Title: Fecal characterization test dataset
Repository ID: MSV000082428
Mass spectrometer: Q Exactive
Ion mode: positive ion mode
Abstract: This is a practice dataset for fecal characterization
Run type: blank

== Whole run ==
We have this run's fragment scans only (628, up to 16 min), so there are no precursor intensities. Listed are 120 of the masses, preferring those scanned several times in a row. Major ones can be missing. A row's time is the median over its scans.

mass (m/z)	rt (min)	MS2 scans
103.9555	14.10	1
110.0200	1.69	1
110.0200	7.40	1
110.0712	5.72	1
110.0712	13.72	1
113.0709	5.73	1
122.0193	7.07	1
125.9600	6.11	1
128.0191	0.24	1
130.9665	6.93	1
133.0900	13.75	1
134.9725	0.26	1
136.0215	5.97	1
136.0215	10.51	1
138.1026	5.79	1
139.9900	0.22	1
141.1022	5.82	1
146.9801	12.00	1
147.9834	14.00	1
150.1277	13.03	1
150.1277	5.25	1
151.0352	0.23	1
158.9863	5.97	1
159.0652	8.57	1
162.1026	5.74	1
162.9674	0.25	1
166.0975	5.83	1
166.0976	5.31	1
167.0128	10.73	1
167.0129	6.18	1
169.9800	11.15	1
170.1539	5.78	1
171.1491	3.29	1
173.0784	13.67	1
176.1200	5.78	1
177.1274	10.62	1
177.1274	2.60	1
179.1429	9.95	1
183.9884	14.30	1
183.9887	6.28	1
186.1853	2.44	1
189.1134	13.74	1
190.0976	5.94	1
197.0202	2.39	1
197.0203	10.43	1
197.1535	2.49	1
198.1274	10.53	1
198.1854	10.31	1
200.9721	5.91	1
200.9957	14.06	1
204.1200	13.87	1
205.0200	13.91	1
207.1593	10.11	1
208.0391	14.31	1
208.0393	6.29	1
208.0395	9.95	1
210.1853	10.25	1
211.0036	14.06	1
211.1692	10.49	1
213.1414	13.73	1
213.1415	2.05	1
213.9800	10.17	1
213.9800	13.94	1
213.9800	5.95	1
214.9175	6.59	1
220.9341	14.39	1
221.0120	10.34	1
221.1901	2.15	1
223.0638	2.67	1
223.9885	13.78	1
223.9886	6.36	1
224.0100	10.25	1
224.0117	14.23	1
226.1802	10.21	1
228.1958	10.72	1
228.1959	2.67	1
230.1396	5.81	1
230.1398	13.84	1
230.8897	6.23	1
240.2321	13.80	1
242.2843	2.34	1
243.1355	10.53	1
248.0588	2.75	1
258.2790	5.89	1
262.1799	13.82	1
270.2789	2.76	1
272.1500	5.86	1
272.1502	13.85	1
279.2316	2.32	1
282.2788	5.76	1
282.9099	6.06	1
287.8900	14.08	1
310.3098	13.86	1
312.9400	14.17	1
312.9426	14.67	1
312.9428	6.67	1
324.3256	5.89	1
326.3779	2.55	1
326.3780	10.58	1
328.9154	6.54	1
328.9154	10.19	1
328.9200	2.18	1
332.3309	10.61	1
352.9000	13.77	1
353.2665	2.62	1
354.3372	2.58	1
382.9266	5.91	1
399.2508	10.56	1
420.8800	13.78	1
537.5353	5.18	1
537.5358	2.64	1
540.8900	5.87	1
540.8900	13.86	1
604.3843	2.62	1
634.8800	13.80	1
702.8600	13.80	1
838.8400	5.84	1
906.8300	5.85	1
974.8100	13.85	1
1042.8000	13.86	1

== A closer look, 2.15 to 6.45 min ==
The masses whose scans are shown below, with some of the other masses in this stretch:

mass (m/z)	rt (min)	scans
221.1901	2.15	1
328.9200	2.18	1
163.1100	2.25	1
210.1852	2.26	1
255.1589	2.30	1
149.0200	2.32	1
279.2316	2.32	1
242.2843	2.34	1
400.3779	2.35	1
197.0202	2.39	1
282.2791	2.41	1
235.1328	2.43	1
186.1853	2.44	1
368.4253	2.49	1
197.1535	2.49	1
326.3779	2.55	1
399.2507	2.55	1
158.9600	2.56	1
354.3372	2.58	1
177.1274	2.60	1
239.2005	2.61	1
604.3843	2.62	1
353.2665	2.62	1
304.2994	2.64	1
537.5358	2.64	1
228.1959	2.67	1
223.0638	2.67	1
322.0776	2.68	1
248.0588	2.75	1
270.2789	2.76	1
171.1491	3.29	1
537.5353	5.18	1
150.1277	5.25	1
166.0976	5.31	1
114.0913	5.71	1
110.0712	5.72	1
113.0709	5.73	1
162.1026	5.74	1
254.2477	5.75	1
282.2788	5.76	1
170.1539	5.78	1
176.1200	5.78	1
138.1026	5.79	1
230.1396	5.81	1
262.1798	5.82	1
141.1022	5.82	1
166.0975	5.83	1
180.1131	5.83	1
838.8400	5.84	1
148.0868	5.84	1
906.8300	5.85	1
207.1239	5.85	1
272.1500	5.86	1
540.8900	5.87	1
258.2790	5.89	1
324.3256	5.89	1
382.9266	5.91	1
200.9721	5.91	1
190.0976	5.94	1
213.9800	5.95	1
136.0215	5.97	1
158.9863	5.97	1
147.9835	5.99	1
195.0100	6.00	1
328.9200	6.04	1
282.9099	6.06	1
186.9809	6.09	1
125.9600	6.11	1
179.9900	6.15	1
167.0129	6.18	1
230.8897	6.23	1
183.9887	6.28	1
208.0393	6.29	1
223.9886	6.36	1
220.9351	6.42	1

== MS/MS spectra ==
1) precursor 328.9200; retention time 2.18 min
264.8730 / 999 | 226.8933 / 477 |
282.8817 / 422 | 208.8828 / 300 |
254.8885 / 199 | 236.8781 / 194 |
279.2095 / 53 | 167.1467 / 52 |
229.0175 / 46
Reads as inorganic or metal-containing ion. (p = 0.80)

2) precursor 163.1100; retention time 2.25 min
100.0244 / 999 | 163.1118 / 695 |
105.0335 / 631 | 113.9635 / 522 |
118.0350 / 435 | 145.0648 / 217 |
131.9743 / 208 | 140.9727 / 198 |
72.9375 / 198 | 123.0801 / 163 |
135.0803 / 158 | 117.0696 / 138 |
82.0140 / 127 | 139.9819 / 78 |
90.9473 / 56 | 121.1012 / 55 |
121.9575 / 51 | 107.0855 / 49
Not annotated.

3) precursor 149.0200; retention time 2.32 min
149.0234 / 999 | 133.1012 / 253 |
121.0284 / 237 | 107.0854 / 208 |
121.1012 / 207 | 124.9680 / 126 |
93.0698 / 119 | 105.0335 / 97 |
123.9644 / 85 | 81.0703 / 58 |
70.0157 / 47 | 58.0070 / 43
Not annotated.

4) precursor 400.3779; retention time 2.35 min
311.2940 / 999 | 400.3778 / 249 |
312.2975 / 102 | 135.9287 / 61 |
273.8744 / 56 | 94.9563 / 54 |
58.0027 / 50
Ion formula C24H50NO3+; adduct and structure open. (p = 0.93).
Fragment ions: 400.3778 precursor; 311.2940 C20H39O2+ (loss of C4H11NO)

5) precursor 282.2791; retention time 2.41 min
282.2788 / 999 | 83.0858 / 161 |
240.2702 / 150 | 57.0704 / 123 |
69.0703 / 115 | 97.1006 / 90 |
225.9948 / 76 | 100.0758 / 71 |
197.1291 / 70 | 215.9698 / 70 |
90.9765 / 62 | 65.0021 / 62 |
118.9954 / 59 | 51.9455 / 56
Ion formula C18H36NO+; adduct and structure open.

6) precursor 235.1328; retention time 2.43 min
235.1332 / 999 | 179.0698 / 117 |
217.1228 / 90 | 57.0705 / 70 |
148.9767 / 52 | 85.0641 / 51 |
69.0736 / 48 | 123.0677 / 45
Ion formula C14H19O3+; adduct and structure open. (p = 1.00).
Fragment ions: 235.1332 precursor; 217.1228 C14H17O2+ (loss of H2O); 179.0698 C10H11O3+ (loss of C4H8); 85.0641 C5H9O+; 57.0705 C4H9+

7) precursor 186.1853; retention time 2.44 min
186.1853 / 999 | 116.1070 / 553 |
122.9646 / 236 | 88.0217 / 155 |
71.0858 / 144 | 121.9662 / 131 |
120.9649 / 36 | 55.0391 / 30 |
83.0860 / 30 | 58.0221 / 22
C11H24NO+; most likely C11H23NO as [M+H]+. No structure assigned. (p = 0.98).
Fragment ions: 186.1853 precursor; 116.1070 C6H14NO+ (loss of C5H10); 83.0860 C6H11+; 71.0858 C5H11+
Candidates for C11H23NO [M+H]+, with the chance of each: 0.10 CCC(C)CNC(=O)C(C)C(C)C (in silico); 0.06 N-[(2S)-2-methylbutyl]hexanamide, CCCCCC(=O)NCC(C)CC; 0.06 3-methyl-N-(2-methylbutyl)pentanamide, CCC(C)CNC(=O)CC(C)CC; 0.04 N-pentylhexanamide, CCCCCNC(=O)CCCCC; 0.74 other

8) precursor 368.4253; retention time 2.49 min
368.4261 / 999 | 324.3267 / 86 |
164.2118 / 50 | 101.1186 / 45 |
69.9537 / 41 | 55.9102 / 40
Ion formula probably C25H54N+.

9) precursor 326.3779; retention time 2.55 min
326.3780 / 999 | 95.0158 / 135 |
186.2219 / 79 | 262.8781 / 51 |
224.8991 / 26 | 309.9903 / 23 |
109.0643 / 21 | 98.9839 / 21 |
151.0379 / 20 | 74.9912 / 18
Ion formula probably C22H48N+.

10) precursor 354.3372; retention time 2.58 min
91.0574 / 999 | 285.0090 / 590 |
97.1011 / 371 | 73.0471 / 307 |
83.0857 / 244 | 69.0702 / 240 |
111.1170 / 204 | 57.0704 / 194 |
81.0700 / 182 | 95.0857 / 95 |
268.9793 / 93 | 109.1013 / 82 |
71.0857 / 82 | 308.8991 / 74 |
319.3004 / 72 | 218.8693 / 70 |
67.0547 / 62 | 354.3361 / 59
Ion formula probably C22H44NO2+. Some main peaks are unassigned, so the spectrum may be mixed.

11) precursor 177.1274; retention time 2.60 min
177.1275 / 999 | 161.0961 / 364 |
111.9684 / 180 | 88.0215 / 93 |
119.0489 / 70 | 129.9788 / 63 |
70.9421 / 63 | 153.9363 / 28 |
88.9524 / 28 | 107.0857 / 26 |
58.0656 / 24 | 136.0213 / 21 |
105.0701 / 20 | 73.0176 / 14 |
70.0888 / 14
Ion formula probably C12H17O+. (p = 0.69).
Fragment ions: 177.1275 precursor; 161.0961 C11H13O+ (loss of CH4); 119.0489 C8H7O+ (loss of C4H10); 107.0857 C8H11+ (loss of C4H6O); 105.0701 C8H9+ (loss of C4H8O)

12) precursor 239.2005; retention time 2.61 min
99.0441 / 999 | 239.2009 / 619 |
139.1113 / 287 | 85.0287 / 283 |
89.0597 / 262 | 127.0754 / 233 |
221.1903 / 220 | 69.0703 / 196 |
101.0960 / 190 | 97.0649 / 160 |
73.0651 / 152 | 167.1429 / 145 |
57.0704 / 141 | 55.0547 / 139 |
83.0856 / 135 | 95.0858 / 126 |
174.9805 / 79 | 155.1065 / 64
Ion formula C15H27O2+; adduct and structure open. (p = 1.00).
Fragment ions: 239.2009 precursor; 221.1903 C15H25O+ (loss of H2O); 167.1429 C11H19O+ (loss of C4H8O); 155.1065 C9H15O2+ (loss of C6H12); 139.1113 C9H15O+; 127.0754 C7H11O2+; 101.0960 C6H13O+; 99.0441 C5H7O2+; 97.0649 C6H9O+; 95.0858 C7H11+; 85.0287 C4H5O2+; 83.0856 C6H11+; 73.0651 C4H9O+; 69.0703 C5H9+; 57.0704 C4H9+; 55.0547 C4H7+

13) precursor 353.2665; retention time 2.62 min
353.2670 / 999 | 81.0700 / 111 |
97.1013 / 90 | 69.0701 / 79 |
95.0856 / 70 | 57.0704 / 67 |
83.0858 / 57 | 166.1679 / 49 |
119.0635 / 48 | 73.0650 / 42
Ion formula probably C21H37O4+. The call may need more than this one scan. (p = 0.63).
Fragment ions: 353.2670 precursor; 97.1013 C7H13+; 95.0856 C7H11+; 83.0858 C6H11+; 81.0700 C6H9+; 73.0650 C4H9O+; 69.0701 C5H9+; 57.0704 C4H9+

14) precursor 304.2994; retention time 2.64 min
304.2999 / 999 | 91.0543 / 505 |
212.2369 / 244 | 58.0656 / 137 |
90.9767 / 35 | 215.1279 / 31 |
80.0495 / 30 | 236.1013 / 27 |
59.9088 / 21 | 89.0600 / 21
[M]+ of C21H38N: Benzododecinium, CCCCCCCCCCCC[N+](C)(C)Cc1ccccc1, or an isomer much like it. (p = 0.94). Class: Benzene and substituted derivatives.
Fragment ions: 304.2999 precursor; 212.2369 C14H30N+ (loss of C7H8); 91.0543 C7H7+; 80.0495 C5H6N+; 58.0656 C3H8N+
Candidates for C21H38N [M]+, with the chance of each: 0.48 Benzododecinium, CCCCCCCCCCCC[N+](C)(C)Cc1ccccc1; 0.52 other

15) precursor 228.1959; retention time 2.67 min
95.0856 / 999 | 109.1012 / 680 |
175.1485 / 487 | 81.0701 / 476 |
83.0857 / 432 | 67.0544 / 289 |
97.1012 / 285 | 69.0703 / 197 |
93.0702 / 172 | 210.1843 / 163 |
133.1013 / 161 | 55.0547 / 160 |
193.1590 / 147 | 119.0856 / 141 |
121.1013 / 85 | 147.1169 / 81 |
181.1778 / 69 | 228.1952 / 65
Ion formula C13H26NO2+; adduct and structure open. (p = 1.00).
Fragment ions: 228.1952 precursor; 210.1843 C13H24NO+ (loss of H2O); 193.1590 C13H21O+ (loss of H2O + NH3); 175.1485 C13H19+ (loss of 2 H2O + NH3); 147.1169 C11H15+; 133.1013 C10H13+; 121.1013 C9H13+; 119.0856 C9H11+; 109.1012 C8H13+; 97.1012 C7H13+; 95.0856 C7H11+; 93.0702 C7H9+; 83.0857 C6H11+; 81.0701 C6H9+; 69.0703 C5H9+; 67.0544 C5H7+; 55.0547 C4H7+

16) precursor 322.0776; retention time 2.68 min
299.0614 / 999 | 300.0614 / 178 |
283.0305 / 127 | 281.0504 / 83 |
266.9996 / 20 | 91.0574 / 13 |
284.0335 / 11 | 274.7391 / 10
Reads as siloxane background ion. (p = 0.95)

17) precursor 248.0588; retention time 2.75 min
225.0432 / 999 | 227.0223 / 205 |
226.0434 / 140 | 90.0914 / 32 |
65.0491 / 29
Reads as siloxane background ion. (p = 0.95)

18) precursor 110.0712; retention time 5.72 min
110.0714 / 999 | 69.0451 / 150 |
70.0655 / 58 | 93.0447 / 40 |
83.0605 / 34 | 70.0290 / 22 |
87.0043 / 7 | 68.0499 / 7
Ion formula C5H8N3+; adduct and structure open. (p = 1.00).
Fragment ions: 110.0714 precursor; 93.0447 C5H5N2+ (loss of NH3); 83.0605 C4H7N2+ (loss of HCN); 70.0655 C4H8N+ (loss of CN2); 69.0451 C3H5N2+ (loss of C2H3N); 68.0499 C4H6N+ (loss of CH2N2)

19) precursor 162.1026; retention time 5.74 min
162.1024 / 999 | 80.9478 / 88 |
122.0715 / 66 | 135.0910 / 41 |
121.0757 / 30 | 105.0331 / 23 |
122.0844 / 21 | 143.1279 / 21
Ion formula C9H12N3+; adduct and structure open. (p = 1.00).
Fragment ions: 162.1024 precursor; 135.0910 C8H11N2+ (loss of HCN); 122.0844 C7H10N2+•; 122.0715 C6H8N3+ (loss of C3H4); 121.0757 C7H9N2+ (loss of C2H3N)

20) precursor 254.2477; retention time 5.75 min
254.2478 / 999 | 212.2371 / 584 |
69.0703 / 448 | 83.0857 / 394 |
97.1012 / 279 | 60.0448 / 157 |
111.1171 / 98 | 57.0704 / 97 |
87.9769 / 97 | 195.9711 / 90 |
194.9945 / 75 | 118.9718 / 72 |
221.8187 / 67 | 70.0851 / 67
C16H32NO+; most likely C16H31NO as [M+H]+. No structure assigned. (p = 0.78).
Fragment ions: 254.2478 precursor; 212.2371 C14H30N+ (loss of C2H2O); 111.1171 C8H15+; 97.1012 C7H13+; 83.0857 C6H11+; 69.0703 C5H9+; 60.0448 C2H6NO+; 57.0704 C4H9+

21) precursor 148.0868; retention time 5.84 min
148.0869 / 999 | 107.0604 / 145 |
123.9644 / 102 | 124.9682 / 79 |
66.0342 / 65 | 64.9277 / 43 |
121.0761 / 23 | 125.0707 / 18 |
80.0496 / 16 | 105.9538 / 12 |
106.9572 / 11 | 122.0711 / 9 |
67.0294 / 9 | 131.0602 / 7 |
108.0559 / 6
Ion formula C8H10N3+; adduct and structure open. (p = 1.00).
Fragment ions: 148.0869 precursor; 131.0602 C8H7N2+ (loss of NH3); 122.0711 C6H8N3+ (loss of C2H2); 121.0761 C7H9N2+ (loss of HCN); 108.0559 C5H6N3+ (loss of C3H4); 107.0604 C6H7N2+ (loss of C2H3N); 80.0496 C5H6N+ (loss of C3H4N2); 67.0294 C3H3N2+ (loss of C5H7N); 66.0342 C4H4N+ (loss of C4H6N2)

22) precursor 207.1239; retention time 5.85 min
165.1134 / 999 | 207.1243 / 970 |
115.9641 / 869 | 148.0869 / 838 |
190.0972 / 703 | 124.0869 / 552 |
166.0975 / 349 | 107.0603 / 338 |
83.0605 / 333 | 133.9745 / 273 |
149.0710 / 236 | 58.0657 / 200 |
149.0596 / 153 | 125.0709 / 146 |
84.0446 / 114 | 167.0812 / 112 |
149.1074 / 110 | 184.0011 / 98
Ion formula C10H15N4O+; adduct and structure open. (p = 1.00).
Fragment ions: 207.1243 precursor; 190.0972 C10H12N3O+ (loss of NH3); 166.0975 C8H12N3O+ (loss of C2H3N); 165.1134 C8H13N4+ (loss of C2H2O); 149.1074 C9H13N2+ (loss of CH2N2O); 149.0710 C8H9N2O+ (loss of C2H6N2); 148.0869 C8H10N3+ (loss of C2H5NO); 125.0709 C6H9N2O+ (loss of C4H6N2); 124.0869 C6H10N3+ (loss of C4H5NO); 107.0603 C6H7N2+; 84.0446 C4H6NO+; 83.0605 C4H7N2+; 58.0657 C3H8N+

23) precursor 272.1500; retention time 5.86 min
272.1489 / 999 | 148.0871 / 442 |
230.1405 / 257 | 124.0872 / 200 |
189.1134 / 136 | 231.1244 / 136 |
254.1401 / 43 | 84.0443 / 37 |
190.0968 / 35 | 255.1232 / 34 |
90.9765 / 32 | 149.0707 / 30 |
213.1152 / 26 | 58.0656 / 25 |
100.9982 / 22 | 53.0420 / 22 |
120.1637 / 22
Ion C14H18N5O+; neutral C14H17N5O, RDBE 9; structure open.
Fragment ions: 272.1489 precursor; 255.1232 C14H15N4O+ (loss of NH3); 254.1401 C14H16N5+ (loss of H2O); 231.1244 C12H15N4O+ (loss of C2H3N); 230.1405 C12H16N5+ (loss of C2H2O); 190.0968 C10H12N3O+ (loss of C4H6N2); 189.1134 C10H13N4+ (loss of C4H5NO); 149.0707 C8H9N2O+; 148.0871 C8H10N3+; 124.0872 C6H10N3+; 84.0443 C4H6NO+; 58.0656 C3H8N+

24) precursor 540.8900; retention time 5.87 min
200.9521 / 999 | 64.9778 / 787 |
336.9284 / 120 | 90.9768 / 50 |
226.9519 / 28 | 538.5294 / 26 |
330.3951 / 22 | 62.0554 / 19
Reads as inorganic or metal-containing ion. (p = 0.80)

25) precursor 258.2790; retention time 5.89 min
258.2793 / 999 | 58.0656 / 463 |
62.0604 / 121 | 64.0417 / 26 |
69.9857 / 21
C16H36NO+; most likely C16H35NO as [M+H]+. No structure assigned. (p = 0.72).
Fragment ions: 258.2793 precursor; 62.0604 C2H8NO+; 58.0656 C3H8N+

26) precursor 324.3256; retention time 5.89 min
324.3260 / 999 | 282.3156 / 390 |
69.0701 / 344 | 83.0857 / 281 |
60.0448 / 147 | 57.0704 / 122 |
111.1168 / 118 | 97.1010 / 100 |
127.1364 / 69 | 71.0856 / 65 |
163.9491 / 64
Ion formula C21H42NO+; adduct and structure open. (p = 1.00).
Fragment ions: 324.3260 precursor; 282.3156 C19H40N+ (loss of C2H2O); 111.1168 C8H15+; 97.1010 C7H13+; 83.0857 C6H11+; 71.0856 C5H11+; 69.0701 C5H9+; 60.0448 C2H6NO+; 57.0704 C4H9+

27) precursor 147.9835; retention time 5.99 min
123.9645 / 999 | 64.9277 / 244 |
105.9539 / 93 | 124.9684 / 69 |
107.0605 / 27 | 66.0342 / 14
Reads as inorganic or metal-containing ion. (p = 0.80)

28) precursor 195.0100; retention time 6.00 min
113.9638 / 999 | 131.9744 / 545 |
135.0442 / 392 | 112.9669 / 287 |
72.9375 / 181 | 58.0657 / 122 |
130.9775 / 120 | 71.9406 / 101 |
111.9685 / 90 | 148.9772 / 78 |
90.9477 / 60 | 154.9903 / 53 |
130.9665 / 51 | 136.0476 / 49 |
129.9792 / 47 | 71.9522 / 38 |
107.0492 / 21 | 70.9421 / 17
Reads as inorganic or metal-containing ion. (p = 0.80)

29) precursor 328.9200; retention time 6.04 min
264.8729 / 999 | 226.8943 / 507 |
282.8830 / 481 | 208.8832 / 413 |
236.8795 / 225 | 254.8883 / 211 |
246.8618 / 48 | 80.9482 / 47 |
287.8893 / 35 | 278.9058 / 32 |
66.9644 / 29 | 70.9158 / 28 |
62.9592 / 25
Reads as inorganic or metal-containing ion. (p = 0.80)

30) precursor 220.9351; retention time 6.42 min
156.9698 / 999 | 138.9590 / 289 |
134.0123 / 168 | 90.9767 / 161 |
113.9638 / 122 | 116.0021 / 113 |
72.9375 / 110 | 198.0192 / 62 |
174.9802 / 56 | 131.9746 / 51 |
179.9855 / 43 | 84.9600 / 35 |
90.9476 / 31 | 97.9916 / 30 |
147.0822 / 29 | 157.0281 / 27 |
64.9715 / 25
Reads as inorganic or metal-containing ion. (p = 0.80)

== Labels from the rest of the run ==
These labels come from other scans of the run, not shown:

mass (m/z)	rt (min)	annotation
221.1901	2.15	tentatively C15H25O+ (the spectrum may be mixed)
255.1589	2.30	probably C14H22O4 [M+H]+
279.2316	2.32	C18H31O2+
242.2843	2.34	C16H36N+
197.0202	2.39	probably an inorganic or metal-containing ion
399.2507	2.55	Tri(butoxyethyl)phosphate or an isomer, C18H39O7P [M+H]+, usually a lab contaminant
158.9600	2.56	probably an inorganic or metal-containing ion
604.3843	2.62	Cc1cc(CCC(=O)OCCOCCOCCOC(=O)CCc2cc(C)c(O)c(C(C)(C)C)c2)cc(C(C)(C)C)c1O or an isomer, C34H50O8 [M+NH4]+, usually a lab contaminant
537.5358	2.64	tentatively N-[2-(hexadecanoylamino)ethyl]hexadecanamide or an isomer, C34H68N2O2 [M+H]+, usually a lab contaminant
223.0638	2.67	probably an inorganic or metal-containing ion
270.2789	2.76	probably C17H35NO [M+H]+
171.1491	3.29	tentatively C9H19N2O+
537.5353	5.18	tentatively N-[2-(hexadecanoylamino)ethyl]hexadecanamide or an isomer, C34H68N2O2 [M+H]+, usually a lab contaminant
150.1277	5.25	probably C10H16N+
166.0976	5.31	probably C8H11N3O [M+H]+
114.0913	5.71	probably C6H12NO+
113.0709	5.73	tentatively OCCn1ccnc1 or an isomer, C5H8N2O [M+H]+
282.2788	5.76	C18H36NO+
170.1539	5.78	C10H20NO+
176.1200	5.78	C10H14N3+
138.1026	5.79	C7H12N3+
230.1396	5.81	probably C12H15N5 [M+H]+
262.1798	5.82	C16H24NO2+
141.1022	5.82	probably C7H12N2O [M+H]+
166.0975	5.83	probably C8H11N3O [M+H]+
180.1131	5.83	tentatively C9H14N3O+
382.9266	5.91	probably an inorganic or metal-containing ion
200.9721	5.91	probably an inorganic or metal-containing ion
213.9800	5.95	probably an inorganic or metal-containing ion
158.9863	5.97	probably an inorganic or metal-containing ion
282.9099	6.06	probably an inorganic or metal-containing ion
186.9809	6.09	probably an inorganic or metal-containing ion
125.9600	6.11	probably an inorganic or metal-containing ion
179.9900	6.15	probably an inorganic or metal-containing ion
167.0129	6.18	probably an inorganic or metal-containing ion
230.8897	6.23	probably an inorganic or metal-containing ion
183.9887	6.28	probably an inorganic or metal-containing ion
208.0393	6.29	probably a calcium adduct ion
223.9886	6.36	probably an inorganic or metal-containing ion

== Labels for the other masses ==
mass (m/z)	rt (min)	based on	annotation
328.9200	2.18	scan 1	probably an inorganic or metal-containing ion
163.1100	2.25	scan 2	unlabelled
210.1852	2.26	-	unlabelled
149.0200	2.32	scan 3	unlabelled
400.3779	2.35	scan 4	C24H50NO3+
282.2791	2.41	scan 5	probably C18H36NO+
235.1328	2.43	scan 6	C14H19O3+
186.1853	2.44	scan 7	probably C11H23NO [M+H]+
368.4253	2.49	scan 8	tentatively C25H54N+
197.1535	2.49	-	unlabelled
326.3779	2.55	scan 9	tentatively C22H48N+
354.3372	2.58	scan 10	tentatively C22H44NO2+ (the spectrum may be mixed)
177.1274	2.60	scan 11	tentatively C12H17O+
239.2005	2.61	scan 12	C15H27O2+
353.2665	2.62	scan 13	tentatively C21H37O4+
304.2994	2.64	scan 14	Benzododecinium or an isomer, C21H38N [M]+, usually a lab contaminant
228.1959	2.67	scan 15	C13H26NO2+
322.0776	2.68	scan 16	probably a siloxane background ion
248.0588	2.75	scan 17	probably a siloxane background ion
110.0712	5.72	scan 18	C5H8N3+
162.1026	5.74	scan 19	C9H12N3+
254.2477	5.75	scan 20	probably C16H31NO [M+H]+
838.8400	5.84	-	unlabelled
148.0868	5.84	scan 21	C8H10N3+
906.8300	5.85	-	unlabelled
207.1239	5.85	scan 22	C10H15N4O+
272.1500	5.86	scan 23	C14H18N5O+
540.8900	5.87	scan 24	probably an inorganic or metal-containing ion
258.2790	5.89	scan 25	probably C16H35NO [M+H]+
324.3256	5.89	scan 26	C21H42NO+
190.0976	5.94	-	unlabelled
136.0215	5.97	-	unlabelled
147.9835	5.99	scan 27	probably an inorganic or metal-containing ion
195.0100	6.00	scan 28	probably an inorganic or metal-containing ion
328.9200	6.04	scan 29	probably an inorganic or metal-containing ion
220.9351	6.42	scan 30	probably an inorganic or metal-containing ion